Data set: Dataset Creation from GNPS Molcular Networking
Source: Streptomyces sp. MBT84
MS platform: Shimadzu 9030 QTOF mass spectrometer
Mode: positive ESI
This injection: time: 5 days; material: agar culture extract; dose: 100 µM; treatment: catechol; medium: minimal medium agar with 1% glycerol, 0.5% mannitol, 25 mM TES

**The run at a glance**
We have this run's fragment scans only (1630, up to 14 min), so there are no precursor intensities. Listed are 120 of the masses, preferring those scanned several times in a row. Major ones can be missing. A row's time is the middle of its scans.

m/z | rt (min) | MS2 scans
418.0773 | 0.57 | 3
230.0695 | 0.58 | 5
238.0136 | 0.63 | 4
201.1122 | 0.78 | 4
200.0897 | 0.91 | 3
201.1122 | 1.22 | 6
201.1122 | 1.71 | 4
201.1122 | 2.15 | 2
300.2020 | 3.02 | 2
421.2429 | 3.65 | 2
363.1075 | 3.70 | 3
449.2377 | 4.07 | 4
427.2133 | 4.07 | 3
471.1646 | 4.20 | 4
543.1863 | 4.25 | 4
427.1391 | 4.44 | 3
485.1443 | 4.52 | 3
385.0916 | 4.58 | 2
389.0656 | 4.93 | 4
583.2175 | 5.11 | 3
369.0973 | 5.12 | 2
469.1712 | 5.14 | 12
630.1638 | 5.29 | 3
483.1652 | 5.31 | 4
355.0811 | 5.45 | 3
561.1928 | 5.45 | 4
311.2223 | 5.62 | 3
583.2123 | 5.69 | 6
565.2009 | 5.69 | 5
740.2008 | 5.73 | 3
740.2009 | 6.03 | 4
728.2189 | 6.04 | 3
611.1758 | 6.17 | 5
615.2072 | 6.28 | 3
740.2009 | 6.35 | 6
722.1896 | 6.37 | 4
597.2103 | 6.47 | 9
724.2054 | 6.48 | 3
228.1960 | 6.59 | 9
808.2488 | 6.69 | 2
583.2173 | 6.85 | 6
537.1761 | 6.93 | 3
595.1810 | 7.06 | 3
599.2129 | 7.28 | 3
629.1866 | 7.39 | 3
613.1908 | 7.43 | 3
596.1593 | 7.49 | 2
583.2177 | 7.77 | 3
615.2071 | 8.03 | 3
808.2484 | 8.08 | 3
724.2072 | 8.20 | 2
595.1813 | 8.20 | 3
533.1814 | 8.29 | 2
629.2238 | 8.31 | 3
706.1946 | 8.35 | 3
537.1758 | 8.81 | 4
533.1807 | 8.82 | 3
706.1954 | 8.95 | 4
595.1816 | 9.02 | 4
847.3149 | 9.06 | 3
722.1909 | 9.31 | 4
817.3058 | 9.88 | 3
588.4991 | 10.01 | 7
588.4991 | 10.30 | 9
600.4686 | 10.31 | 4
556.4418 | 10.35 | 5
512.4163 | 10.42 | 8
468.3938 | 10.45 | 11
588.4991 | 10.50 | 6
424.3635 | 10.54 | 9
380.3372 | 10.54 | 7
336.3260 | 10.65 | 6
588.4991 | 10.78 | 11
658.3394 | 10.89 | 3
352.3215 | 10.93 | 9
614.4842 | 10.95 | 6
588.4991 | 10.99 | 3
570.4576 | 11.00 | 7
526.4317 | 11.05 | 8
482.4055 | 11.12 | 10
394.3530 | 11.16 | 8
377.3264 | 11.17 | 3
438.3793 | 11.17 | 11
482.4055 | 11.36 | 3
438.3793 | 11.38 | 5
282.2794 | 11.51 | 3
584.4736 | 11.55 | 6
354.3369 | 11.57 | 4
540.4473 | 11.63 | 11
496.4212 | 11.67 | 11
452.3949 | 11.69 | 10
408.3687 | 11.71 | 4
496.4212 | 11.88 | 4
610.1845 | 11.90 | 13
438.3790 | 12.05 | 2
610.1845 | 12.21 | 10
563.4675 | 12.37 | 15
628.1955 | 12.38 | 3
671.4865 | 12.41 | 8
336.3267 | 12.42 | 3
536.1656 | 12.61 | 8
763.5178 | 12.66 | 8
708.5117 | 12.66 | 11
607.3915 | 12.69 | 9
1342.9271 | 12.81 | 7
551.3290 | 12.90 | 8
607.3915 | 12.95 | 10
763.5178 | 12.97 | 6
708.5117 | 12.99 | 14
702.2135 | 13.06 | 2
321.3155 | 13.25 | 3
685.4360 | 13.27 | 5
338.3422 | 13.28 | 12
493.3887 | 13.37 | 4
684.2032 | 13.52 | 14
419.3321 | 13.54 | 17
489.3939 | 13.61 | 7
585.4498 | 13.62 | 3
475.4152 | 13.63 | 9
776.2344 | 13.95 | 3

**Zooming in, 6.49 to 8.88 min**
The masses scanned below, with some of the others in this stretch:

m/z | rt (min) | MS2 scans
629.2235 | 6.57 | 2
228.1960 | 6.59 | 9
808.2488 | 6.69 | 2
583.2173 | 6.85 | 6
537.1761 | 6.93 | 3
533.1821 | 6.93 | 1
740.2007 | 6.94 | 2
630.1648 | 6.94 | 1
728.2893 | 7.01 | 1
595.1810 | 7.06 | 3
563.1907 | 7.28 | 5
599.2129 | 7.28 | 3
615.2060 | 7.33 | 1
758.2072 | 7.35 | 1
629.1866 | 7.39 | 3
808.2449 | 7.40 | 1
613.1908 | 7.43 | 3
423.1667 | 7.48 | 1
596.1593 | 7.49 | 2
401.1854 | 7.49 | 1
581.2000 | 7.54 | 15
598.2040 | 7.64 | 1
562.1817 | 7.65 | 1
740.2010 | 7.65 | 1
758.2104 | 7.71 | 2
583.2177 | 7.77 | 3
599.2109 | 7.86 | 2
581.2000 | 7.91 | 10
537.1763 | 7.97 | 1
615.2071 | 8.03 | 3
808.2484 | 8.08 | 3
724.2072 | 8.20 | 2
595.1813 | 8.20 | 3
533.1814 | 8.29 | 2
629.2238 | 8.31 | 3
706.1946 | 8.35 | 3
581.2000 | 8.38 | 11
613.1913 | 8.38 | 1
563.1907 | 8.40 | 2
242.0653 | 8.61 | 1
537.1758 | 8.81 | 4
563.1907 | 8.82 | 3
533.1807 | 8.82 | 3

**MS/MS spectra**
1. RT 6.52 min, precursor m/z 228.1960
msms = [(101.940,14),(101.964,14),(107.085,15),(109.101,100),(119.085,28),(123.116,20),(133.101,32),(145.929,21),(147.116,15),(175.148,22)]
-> Ion formula C13H26NO2+; adduct and structure open. Confidence 1.00.
Peak assignments: 175.148 C13H19+ loss of 2 H2O + NH3 | 147.116 C11H15+ | 133.101 C10H13+ | 119.085 C9H11+ | 109.101 C8H13+ | 107.085 C8H11+

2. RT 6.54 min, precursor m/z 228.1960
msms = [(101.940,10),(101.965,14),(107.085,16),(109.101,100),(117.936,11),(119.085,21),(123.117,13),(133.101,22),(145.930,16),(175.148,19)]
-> Ion formula C13H26NO2+; adduct and structure open. Confidence 1.00.
Peak assignments: 175.148 C13H19+ loss of 2 H2O + NH3 | 133.101 C10H13+ | 123.117 C9H15+ | 119.085 C9H11+ | 109.101 C8H13+ | 107.085 C8H11+

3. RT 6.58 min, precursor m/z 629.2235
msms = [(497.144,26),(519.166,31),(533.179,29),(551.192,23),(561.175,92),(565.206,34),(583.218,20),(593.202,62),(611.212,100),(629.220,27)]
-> Likely formula C32H36O13 ([M+H]+, ion C32H37O13+). Confidence 0.95.
Peak assignments: 629.220 C32H37O13+ (precursor) | 611.212 C32H35O12+ loss of H2O | 593.202 C32H33O11+ loss of 2 H2O | 583.218 C31H35O11+ loss of CH2O2 | 565.206 C31H33O10+ loss of CH2O2 + H2O | 561.175 C31H29O10+ | 551.192 C30H31O10+ loss of C2H6O3 | 533.179 C30H29O9+ | 519.166 C29H27O9+ | 497.144 C26H25O10+

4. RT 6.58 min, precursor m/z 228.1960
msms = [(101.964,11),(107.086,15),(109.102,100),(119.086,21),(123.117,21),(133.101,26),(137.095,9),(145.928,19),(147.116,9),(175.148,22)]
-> Ion formula C13H26NO2+; adduct and structure open. Confidence 1.00.
Peak assignments: 175.148 C13H19+ loss of 2 H2O + NH3 | 147.116 C11H15+ | 133.101 C10H13+ | 123.117 C9H15+ | 119.086 C9H11+ | 109.102 C8H13+ | 107.086 C8H11+

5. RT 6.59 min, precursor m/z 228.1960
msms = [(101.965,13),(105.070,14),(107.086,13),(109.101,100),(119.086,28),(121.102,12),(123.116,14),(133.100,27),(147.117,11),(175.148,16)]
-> Ion formula C13H26NO2+; adduct and structure open. Confidence 1.00.
Peak assignments: 175.148 C13H19+ loss of 2 H2O + NH3 | 147.117 C11H15+ | 133.100 C10H13+ | 123.116 C9H15+ | 121.102 C9H13+ | 119.086 C9H11+ | 109.101 C8H13+ | 107.086 C8H11+ | 105.070 C8H9+

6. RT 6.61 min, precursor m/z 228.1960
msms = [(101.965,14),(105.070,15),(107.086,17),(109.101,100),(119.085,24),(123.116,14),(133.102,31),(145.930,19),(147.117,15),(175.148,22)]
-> Ion formula C13H26NO2+; adduct and structure open. Confidence 1.00.
Peak assignments: 175.148 C13H19+ loss of 2 H2O + NH3 | 147.117 C11H15+ | 133.102 C10H13+ | 123.116 C9H15+ | 119.085 C9H11+ | 109.101 C8H13+ | 107.086 C8H11+ | 105.070 C8H9+

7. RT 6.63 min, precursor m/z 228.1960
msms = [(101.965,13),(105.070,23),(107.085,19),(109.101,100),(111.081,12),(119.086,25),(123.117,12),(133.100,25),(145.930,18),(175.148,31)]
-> Ion formula C13H26NO2+; adduct and structure open. Confidence 1.00.
Peak assignments: 175.148 C13H19+ loss of 2 H2O + NH3 | 133.100 C10H13+ | 123.117 C9H15+ | 119.086 C9H11+ | 111.081 C7H11O+ | 109.101 C8H13+ | 107.085 C8H11+ | 105.070 C8H9+

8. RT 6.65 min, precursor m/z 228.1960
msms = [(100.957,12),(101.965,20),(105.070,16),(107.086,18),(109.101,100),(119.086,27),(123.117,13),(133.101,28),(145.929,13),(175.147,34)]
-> Ion formula C13H26NO2+; adduct and structure open. Confidence 1.00.
Peak assignments: 175.147 C13H19+ loss of 2 H2O + NH3 | 133.101 C10H13+ | 123.117 C9H15+ | 119.086 C9H11+ | 109.101 C8H13+ | 107.086 C8H11+ | 105.070 C8H9+

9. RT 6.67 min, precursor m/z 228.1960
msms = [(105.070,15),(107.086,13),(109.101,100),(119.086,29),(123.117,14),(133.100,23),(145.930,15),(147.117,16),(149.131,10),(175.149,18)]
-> Ion formula C13H26NO2+; adduct and structure open. Confidence 1.00.
Peak assignments: 147.117 C11H15+ | 133.100 C10H13+ | 123.117 C9H15+ | 119.086 C9H11+ | 109.101 C8H13+ | 107.086 C8H11+ | 105.070 C8H9+

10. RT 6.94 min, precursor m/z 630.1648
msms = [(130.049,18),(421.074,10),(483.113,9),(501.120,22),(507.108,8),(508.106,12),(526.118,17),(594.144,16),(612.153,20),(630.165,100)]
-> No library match. No formula scored well. Neutral losses: H2O to 612.153, 2 H2O to 594.144. Fragments with one fitting formula: 130.049 C5H8NO3+.

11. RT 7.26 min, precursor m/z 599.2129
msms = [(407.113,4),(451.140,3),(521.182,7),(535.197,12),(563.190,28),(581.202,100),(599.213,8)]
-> Likely formula C31H34O12 ([M+H]+, ion C31H35O12+). Confidence 0.91.
Peak assignments: 599.213 C31H35O12+ (precursor) | 581.202 C31H33O11+ loss of H2O | 563.190 C31H31O10+ loss of 2 H2O | 535.197 C30H31O9+ loss of CH2O2 + H2O | 521.182 C29H29O9+ loss of C2H6O3 | 407.113 C23H19O7+

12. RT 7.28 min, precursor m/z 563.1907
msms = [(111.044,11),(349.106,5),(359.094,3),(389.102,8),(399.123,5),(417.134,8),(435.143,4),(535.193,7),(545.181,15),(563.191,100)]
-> Likely formula C31H30O10 ([M+H]+, ion C31H31O10+). Confidence 0.98.
Peak assignments: 563.191 C31H31O10+ (precursor) | 545.181 C31H29O9+ loss of H2O | 535.193 C30H31O9+ loss of CO | 435.143 C25H23O7+ | 417.134 C25H21O6+ | 399.123 C25H19O5+ | 389.102 C23H17O6+ | 349.106 C21H17O5+ | 111.044 C6H7O2+
Ranked candidates for C31H30O10 [M+H]+: Moromycin B, CC1OC2OC3C(C)OC(c4ccc5c(c4O)C(=O)c4ccc6c(c4C5=O)C(=O)CC(C)(O)C6)CC3OC2CC1=O 0.18 | Grincamycin L, CC1OC(OC2CCC(c3ccc4c(c3O)C(=O)c3cc5c(c(O)c3C4=O)CC(C)(O)CC5=O)OC2C)C=CC1=O 0.13 | not listed 0.69

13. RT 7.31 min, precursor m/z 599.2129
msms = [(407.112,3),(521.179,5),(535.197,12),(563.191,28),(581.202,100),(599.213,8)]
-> Likely formula C31H34O12 ([M+H]+, ion C31H35O12+). Confidence 0.91.
Peak assignments: 599.213 C31H35O12+ (precursor) | 581.202 C31H33O11+ loss of H2O | 563.191 C31H31O10+ loss of 2 H2O | 535.197 C30H31O9+ loss of CH2O2 + H2O | 521.179 C29H29O9+ loss of C2H6O3

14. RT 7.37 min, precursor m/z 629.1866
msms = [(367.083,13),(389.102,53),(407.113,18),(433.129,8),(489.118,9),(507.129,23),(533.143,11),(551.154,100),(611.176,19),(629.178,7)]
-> Likely formula C31H32O14 ([M+H]+, ion C31H33O14+). Confidence 0.97.
Peak assignments: 611.176 C31H31O13+ loss of H2O | 551.154 C29H27O11+ loss of C2H6O3 | 533.143 C29H25O10+ | 507.129 C27H23O10+ | 433.129 C25H21O7+ | 407.113 C23H19O7+ | 389.102 C23H17O6+
Ranked candidates for C31H32O14 [M+H]+: Vineomycin F, CC(=O)OC1OC2C(C)OC(c3ccc4c(c3O)C(=O)c3ccc(CC(C)(O)CC(=O)O)c(O)c3C4=O)CC2OC1CC(=O)O 0.23 | not listed 0.77

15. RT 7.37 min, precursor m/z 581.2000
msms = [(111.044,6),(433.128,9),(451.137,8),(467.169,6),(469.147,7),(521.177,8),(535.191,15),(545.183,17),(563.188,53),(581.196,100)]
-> The ion is best explained as C27H28F2N8O3P+.

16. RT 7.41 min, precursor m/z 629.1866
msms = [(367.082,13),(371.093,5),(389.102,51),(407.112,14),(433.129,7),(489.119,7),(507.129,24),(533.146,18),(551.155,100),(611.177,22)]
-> Likely formula C31H32O14 ([M+H]+, ion C31H33O14+). Confidence 0.97.
Peak assignments: 611.177 C31H31O13+ loss of H2O | 551.155 C29H27O11+ loss of C2H6O3 | 533.146 C29H25O10+ | 507.129 C27H23O10+ | 433.129 C25H21O7+ | 407.112 C23H19O7+ | 389.102 C23H17O6+ | 367.082 C20H15O7+
Ranked candidates for C31H32O14 [M+H]+: Vineomycin F, CC(=O)OC1OC2C(C)OC(c3ccc4c(c3O)C(=O)c3ccc(CC(C)(O)CC(=O)O)c(O)c3C4=O)CC2OC1CC(=O)O 0.23 | not listed 0.77

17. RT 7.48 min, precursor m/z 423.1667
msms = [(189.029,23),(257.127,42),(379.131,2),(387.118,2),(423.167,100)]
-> Tentative composition C22H23N4O5+. Confidence 0.51.
Peak assignments: 423.167 C22H23N4O5+ (precursor) | 257.127 C15H17N2O2+ | 189.029 C9H5N2O3+

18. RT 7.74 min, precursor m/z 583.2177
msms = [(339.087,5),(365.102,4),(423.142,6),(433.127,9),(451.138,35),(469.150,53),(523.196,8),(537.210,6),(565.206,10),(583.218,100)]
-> Likely formula C31H34O11 ([M+H]+, ion C31H35O11+). Confidence 0.93.
Peak assignments: 583.218 C31H35O11+ (precursor) | 565.206 C31H33O10+ loss of H2O | 537.210 C30H33O9+ loss of CH2O2 | 523.196 C29H31O9+ loss of C2H4O2 | 469.150 C25H25O9+ | 451.138 C25H23O8+ | 433.127 C25H21O7+ | 423.142 C24H23O7+ | 365.102 C21H17O6+ | 339.087 C19H15O6+

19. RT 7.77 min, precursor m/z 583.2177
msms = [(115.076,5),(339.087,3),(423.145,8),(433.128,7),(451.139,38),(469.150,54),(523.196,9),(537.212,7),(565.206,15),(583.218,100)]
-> Ion formula C31H35O11+; adduct and structure open. Confidence 0.99.
Peak assignments: 583.218 C31H35O11+ (precursor) | 565.206 C31H33O10+ loss of H2O | 537.212 C30H33O9+ loss of CH2O2 | 523.196 C29H31O9+ loss of C2H4O2 | 469.150 C25H25O9+ | 451.139 C25H23O8+ | 433.128 C25H21O7+ | 423.145 C24H23O7+ | 339.087 C19H15O6+ | 115.076 C6H11O2+

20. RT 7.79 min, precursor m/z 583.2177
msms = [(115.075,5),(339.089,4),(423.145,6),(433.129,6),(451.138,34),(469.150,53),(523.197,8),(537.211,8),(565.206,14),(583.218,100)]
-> Likely formula C31H34O11 ([M+H]+, ion C31H35O11+). Confidence 0.93.
Peak assignments: 583.218 C31H35O11+ (precursor) | 565.206 C31H33O10+ loss of H2O | 537.211 C30H33O9+ loss of CH2O2 | 523.197 C29H31O9+ loss of C2H4O2 | 469.150 C25H25O9+ | 451.138 C25H23O8+ | 433.129 C25H21O7+ | 423.145 C24H23O7+ | 115.075 C6H11O2+

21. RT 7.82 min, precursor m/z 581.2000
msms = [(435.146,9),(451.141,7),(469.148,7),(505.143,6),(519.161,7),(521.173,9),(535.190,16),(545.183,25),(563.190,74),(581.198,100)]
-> Level 4: C27H28F2N8O3P+.
Peak assignments: 581.198 C27H28F2N8O3P+ (precursor) | 535.190 C26H27FN7O3P+• | 521.173 C25H25FN7O3P+•

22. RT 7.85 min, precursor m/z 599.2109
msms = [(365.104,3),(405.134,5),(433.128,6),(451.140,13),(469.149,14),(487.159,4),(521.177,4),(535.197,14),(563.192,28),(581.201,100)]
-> Likely formula C31H34O12 ([M+H]+, ion C31H35O12+). Confidence 0.90.
Peak assignments: 581.201 C31H33O11+ loss of H2O | 563.192 C31H31O10+ loss of 2 H2O | 535.197 C30H31O9+ loss of CH2O2 + H2O | 487.159 C25H27O10+ | 469.149 C25H25O9+ | 451.140 C25H23O8+ | 433.128 C25H21O7+ | 405.134 C24H21O6+

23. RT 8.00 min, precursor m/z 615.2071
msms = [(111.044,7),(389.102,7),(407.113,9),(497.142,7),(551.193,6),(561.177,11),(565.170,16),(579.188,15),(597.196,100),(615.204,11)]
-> Likely formula C31H34O13 ([M+H]+, ion C31H35O13+). Confidence 0.94.
Peak assignments: 615.204 C31H35O13+ (precursor) | 597.196 C31H33O12+ loss of H2O | 579.188 C31H31O11+ loss of 2 H2O | 565.170 C30H29O11+ | 561.177 C31H29O10+ loss of 3 H2O | 551.193 C30H31O10+ loss of CH2O2 + H2O | 497.142 C26H25O10+ | 407.113 C23H19O7+ | 389.102 C23H17O6+ | 111.044 C6H7O2+

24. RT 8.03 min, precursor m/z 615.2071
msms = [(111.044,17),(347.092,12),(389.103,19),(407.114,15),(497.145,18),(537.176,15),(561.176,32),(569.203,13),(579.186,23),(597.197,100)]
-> Likely formula C31H34O13 ([M+H]+, ion C31H35O13+). Confidence 0.95.
Peak assignments: 597.197 C31H33O12+ loss of H2O | 579.186 C31H31O11+ loss of 2 H2O | 569.203 C30H33O11+ loss of CH2O2 | 561.176 C31H29O10+ loss of 3 H2O | 537.176 C29H29O10+ loss of C2H6O3 | 497.145 C26H25O10+ | 389.103 C23H17O6+ | 347.092 C21H15O5+ | 111.044 C6H7O2+

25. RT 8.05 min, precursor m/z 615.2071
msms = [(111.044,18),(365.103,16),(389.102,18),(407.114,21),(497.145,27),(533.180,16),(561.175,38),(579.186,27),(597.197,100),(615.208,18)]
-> Likely formula C31H34O13 ([M+H]+, ion C31H35O13+). Confidence 0.95.
Peak assignments: 615.208 C31H35O13+ (precursor) | 597.197 C31H33O12+ loss of H2O | 579.186 C31H31O11+ loss of 2 H2O | 561.175 C31H29O10+ loss of 3 H2O | 533.180 C30H29O9+ | 497.145 C26H25O10+ | 407.114 C23H19O7+ | 389.102 C23H17O6+ | 365.103 C21H17O6+ | 111.044 C6H7O2+

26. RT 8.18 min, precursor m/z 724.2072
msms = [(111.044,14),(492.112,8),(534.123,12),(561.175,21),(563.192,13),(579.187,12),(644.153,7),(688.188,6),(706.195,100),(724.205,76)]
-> Best formula C33H38FNO14S as [M+H]+; not identified further.
Peak assignments: 724.205 C33H39FNO14S+ (precursor) | 706.195 C33H37FNO13S+ loss of H2O | 688.188 C33H35FNO12S+ loss of 2 H2O | 111.044 C6H7O2+

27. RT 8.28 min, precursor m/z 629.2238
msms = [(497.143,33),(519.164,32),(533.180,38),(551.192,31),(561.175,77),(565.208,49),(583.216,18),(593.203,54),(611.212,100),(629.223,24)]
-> Likely formula C32H36O13 ([M+H]+, ion C32H37O13+). Confidence 0.95.
Peak assignments: 629.223 C32H37O13+ (precursor) | 611.212 C32H35O12+ loss of H2O | 593.203 C32H33O11+ loss of 2 H2O | 583.216 C31H35O11+ loss of CH2O2 | 565.208 C31H33O10+ loss of CH2O2 + H2O | 561.175 C31H29O10+ | 551.192 C30H31O10+ loss of C2H6O3 | 533.180 C30H29O9+ | 519.164 C29H27O9+ | 497.143 C26H25O10+

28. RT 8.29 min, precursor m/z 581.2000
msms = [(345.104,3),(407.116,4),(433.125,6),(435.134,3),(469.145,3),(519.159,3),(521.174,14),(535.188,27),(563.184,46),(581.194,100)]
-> Formula only (level 4): C30H26FN8O2P, [M+H]+.
Peak assignments: 581.194 C30H27FN8O2P+ (precursor) | 535.188 C29H26N7O2P+•

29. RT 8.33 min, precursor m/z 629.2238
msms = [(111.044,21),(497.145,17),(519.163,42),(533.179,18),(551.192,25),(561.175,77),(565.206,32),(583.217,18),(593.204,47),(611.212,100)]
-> Likely formula C32H36O13 ([M+H]+, ion C32H37O13+). Confidence 0.95.
Peak assignments: 611.212 C32H35O12+ loss of H2O | 583.217 C31H35O11+ loss of CH2O2 | 565.206 C31H33O10+ loss of CH2O2 + H2O | 561.175 C31H29O10+ | 551.192 C30H31O10+ loss of C2H6O3 | 533.179 C30H29O9+ | 519.163 C29H27O9+ | 497.145 C26H25O10+ | 111.044 C6H7O2+

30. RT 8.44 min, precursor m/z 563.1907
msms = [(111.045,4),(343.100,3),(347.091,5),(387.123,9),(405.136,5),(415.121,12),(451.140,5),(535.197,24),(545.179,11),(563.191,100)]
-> Ion formula C31H31O10+; adduct and structure open. Confidence 0.97.
Peak assignments: 563.191 C31H31O10+ (precursor) | 545.179 C31H29O9+ loss of H2O | 535.197 C30H31O9+ loss of CO | 451.140 C25H23O8+ | 387.123 C24H19O5+ | 347.091 C21H15O5+ | 111.045 C6H7O2+
Ranked candidates for C31H30O10 [M+H]+: Moromycin B, CC1OC2OC3C(C)OC(c4ccc5c(c4O)C(=O)c4ccc6c(c4C5=O)C(=O)CC(C)(O)C6)CC3OC2CC1=O 0.16 | Grincamycin L, CC1OC(OC2CCC(c3ccc4c(c3O)C(=O)c3cc5c(c(O)c3C4=O)CC(C)(O)CC5=O)OC2C)C=CC1=O 0.11 | not listed 0.73

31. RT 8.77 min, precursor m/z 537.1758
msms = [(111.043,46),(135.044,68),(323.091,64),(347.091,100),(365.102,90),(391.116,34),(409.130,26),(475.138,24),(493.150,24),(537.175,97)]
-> Ion formula C29H29O10+; adduct and structure open. Confidence 1.00.
Peak assignments: 537.175 C29H29O10+ (precursor) | 493.150 C27H25O9+ loss of C2H4O | 475.138 C27H23O8+ loss of C2H6O2 | 391.116 C23H19O6+ | 365.102 C21H17O6+ | 347.091 C21H15O5+ | 323.091 C19H15O5+ | 135.044 C8H7O2+ | 111.043 C6H7O2+

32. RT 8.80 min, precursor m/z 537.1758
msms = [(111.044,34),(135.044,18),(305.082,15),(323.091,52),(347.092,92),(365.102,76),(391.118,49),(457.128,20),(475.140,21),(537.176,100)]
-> Ion formula C29H29O10+; adduct and structure open. Confidence 1.00.
Peak assignments: 537.176 C29H29O10+ (precursor) | 475.140 C27H23O8+ loss of C2H6O2 | 457.128 C27H21O7+ | 391.118 C23H19O6+ | 365.102 C21H17O6+ | 347.092 C21H15O5+ | 323.091 C19H15O5+ | 135.044 C8H7O2+ | 111.044 C6H7O2+

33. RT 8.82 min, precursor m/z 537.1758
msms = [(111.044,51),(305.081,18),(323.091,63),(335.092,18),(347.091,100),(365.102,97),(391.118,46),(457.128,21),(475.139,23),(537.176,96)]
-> Ion formula C29H29O10+; adduct and structure open. Confidence 1.00.
Peak assignments: 537.176 C29H29O10+ (precursor) | 475.139 C27H23O8+ loss of C2H6O2 | 457.128 C27H21O7+ | 391.118 C23H19O6+ | 365.102 C21H17O6+ | 347.091 C21H15O5+ | 335.092 C20H15O5+ | 323.091 C19H15O5+ | 305.081 C19H13O4+ | 111.044 C6H7O2+

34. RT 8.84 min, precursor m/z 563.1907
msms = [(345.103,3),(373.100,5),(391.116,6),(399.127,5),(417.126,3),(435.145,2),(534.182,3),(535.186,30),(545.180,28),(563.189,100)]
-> Formula only (level 4): C25H23FN10O5, [M+H]+.
Peak assignments: 563.189 C25H24FN10O5+ (precursor) | 545.180 C25H22FN10O4+ loss of H2O | 373.100 C14H13N8O5+

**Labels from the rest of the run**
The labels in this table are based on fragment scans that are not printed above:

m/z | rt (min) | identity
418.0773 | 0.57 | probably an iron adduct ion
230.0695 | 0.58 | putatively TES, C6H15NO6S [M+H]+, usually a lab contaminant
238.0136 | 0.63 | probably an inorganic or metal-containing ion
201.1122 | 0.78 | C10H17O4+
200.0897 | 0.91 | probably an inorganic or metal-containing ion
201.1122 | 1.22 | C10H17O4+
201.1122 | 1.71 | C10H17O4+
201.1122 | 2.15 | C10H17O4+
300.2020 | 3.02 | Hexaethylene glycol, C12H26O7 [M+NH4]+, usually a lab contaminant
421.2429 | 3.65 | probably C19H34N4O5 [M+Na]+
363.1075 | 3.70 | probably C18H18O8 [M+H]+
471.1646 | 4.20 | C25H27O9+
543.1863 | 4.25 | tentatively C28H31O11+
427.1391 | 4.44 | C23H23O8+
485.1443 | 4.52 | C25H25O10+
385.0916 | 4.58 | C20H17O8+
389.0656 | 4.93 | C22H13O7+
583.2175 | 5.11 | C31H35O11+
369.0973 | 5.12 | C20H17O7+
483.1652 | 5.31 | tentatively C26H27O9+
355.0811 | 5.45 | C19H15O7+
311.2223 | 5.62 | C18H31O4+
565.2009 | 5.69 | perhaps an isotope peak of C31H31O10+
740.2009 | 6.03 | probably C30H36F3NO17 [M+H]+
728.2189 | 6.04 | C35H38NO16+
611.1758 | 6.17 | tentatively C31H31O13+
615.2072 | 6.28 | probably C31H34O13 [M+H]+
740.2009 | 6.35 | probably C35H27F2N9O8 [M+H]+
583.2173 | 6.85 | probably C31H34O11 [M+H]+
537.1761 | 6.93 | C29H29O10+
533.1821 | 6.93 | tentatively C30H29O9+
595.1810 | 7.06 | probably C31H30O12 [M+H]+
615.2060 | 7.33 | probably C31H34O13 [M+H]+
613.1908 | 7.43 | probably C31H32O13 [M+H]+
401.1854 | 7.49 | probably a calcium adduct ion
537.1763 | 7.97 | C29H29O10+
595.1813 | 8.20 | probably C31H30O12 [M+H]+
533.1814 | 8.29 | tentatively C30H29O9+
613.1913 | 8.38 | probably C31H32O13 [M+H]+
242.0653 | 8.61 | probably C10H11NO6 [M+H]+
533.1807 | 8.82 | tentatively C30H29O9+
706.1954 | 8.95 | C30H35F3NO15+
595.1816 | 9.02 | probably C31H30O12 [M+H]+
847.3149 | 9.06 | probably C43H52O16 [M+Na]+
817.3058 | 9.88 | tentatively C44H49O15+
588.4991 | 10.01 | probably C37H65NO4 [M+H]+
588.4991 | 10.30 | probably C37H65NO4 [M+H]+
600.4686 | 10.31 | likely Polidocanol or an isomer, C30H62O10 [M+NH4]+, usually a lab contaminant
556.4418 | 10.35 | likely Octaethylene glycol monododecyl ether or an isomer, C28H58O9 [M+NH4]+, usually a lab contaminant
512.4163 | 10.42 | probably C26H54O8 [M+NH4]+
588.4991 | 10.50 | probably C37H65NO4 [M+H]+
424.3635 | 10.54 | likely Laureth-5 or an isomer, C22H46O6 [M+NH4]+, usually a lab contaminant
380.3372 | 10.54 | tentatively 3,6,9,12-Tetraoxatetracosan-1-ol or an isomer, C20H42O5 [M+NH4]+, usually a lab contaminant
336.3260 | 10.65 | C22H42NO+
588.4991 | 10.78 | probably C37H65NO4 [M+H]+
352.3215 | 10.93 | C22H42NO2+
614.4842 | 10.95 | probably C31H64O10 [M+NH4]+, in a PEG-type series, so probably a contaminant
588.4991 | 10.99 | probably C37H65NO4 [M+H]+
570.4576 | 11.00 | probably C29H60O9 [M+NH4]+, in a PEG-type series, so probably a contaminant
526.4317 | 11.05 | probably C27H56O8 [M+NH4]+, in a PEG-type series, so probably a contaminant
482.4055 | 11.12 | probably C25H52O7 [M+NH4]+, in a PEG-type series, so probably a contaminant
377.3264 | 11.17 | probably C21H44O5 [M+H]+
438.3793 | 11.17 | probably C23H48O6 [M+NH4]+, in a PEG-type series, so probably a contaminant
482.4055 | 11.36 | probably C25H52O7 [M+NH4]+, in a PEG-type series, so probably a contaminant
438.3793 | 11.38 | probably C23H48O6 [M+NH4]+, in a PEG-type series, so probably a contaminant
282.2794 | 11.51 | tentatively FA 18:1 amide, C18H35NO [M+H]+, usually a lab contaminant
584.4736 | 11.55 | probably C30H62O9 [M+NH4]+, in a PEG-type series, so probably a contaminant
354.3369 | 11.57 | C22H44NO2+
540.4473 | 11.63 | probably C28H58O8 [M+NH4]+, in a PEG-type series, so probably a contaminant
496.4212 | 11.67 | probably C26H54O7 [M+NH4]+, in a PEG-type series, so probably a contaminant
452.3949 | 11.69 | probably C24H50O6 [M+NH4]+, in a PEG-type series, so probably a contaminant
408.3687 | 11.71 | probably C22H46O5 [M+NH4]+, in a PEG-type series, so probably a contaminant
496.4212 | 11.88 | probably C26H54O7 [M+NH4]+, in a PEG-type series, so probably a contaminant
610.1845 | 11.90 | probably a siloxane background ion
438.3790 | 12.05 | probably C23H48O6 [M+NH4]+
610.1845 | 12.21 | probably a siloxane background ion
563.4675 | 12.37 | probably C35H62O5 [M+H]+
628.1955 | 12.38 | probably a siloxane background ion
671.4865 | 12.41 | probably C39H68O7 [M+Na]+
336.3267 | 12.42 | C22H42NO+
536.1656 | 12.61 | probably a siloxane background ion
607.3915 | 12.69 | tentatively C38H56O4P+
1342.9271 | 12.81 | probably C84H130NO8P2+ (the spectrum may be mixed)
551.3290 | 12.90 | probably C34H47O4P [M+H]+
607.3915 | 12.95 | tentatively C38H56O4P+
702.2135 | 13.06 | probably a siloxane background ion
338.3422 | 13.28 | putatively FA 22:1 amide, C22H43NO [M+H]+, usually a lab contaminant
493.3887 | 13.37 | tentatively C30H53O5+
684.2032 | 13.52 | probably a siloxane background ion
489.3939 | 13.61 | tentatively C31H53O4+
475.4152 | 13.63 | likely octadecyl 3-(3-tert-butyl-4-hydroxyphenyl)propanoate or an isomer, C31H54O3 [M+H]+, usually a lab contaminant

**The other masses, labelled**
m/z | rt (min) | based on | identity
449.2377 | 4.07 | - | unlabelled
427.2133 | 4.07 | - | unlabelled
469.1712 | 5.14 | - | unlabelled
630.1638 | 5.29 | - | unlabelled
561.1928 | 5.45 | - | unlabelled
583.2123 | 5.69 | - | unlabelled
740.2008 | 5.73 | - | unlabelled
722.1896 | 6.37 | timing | probably [M+H-H2O]+ of the molecule that gives 740.2009 (C35H27F2N9O8)
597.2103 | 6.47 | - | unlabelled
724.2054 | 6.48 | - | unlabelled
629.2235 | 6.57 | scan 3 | probably C32H36O13 [M+H]+
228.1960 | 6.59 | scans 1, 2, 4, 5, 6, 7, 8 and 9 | C13H26NO2+
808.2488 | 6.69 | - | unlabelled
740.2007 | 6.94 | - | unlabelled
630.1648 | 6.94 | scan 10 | unlabelled
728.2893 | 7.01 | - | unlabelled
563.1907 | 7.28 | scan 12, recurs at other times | probably C31H30O10 [M+H]+ (perhaps background, or a peak's tail)
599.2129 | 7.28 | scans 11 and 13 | probably C31H34O12 [M+H]+
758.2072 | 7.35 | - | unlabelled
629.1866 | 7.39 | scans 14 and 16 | probably C31H32O14 [M+H]+
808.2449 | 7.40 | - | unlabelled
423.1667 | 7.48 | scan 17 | tentatively C22H23N4O5+
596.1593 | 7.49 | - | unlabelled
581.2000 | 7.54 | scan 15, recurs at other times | C27H28F2N8O3P+ (perhaps background, or a peak's tail)
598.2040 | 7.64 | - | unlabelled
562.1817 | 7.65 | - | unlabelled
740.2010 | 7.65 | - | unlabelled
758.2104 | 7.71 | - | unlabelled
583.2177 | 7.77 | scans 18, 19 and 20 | probably C31H34O11 [M+H]+
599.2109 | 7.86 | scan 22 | probably C31H34O12 [M+H]+
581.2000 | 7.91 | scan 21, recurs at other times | C27H28F2N8O3P+ (perhaps background, or a peak's tail)
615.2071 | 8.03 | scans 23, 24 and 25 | probably C31H34O13 [M+H]+
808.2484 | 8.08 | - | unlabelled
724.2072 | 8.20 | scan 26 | probably C33H38FNO14S [M+H]+
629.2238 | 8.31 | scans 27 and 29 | probably C32H36O13 [M+H]+
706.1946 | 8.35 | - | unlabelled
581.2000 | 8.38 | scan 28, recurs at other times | probably C30H26FN8O2P [M+H]+ (perhaps background, or a peak's tail)
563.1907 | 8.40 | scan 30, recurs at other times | C31H31O10+ (perhaps background, or a peak's tail)
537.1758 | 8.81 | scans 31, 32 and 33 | C29H29O10+
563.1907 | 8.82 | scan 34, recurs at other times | probably C25H23FN10O5 [M+H]+ (perhaps background, or a peak's tail)
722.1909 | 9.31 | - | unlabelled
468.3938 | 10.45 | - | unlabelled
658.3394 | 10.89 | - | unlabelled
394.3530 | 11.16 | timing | probably [M+NH4]+ of the molecule that gives 377.3264 (C21H44O5)
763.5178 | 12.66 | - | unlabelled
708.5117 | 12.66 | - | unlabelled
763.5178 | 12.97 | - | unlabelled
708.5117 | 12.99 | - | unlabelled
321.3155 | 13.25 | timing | probably [M+H-NH3]+ of the molecule that gives 338.3422 (putatively FA 22:1 amide), usually a lab contaminant
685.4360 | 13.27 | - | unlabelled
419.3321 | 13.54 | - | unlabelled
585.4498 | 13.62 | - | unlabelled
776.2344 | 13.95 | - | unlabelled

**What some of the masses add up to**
- At 6.35 min, 2 masses probably come from one molecule, C35H27F2N9O8: 740.2009 [M+H]+ and 722.1896 [M+H-H2O]+.
- At 11.17 min, 2 masses probably come from one molecule, C21H44O5: 377.3264 [M+H]+ and 394.3530 [M+NH4]+.
- At 13.28 min, 2 masses probably come from one molecule, putatively FA 22:1 amide (C22H43NO), usually a lab contaminant: 338.3422 [M+H]+ and 321.3155 [M+H-NH3]+.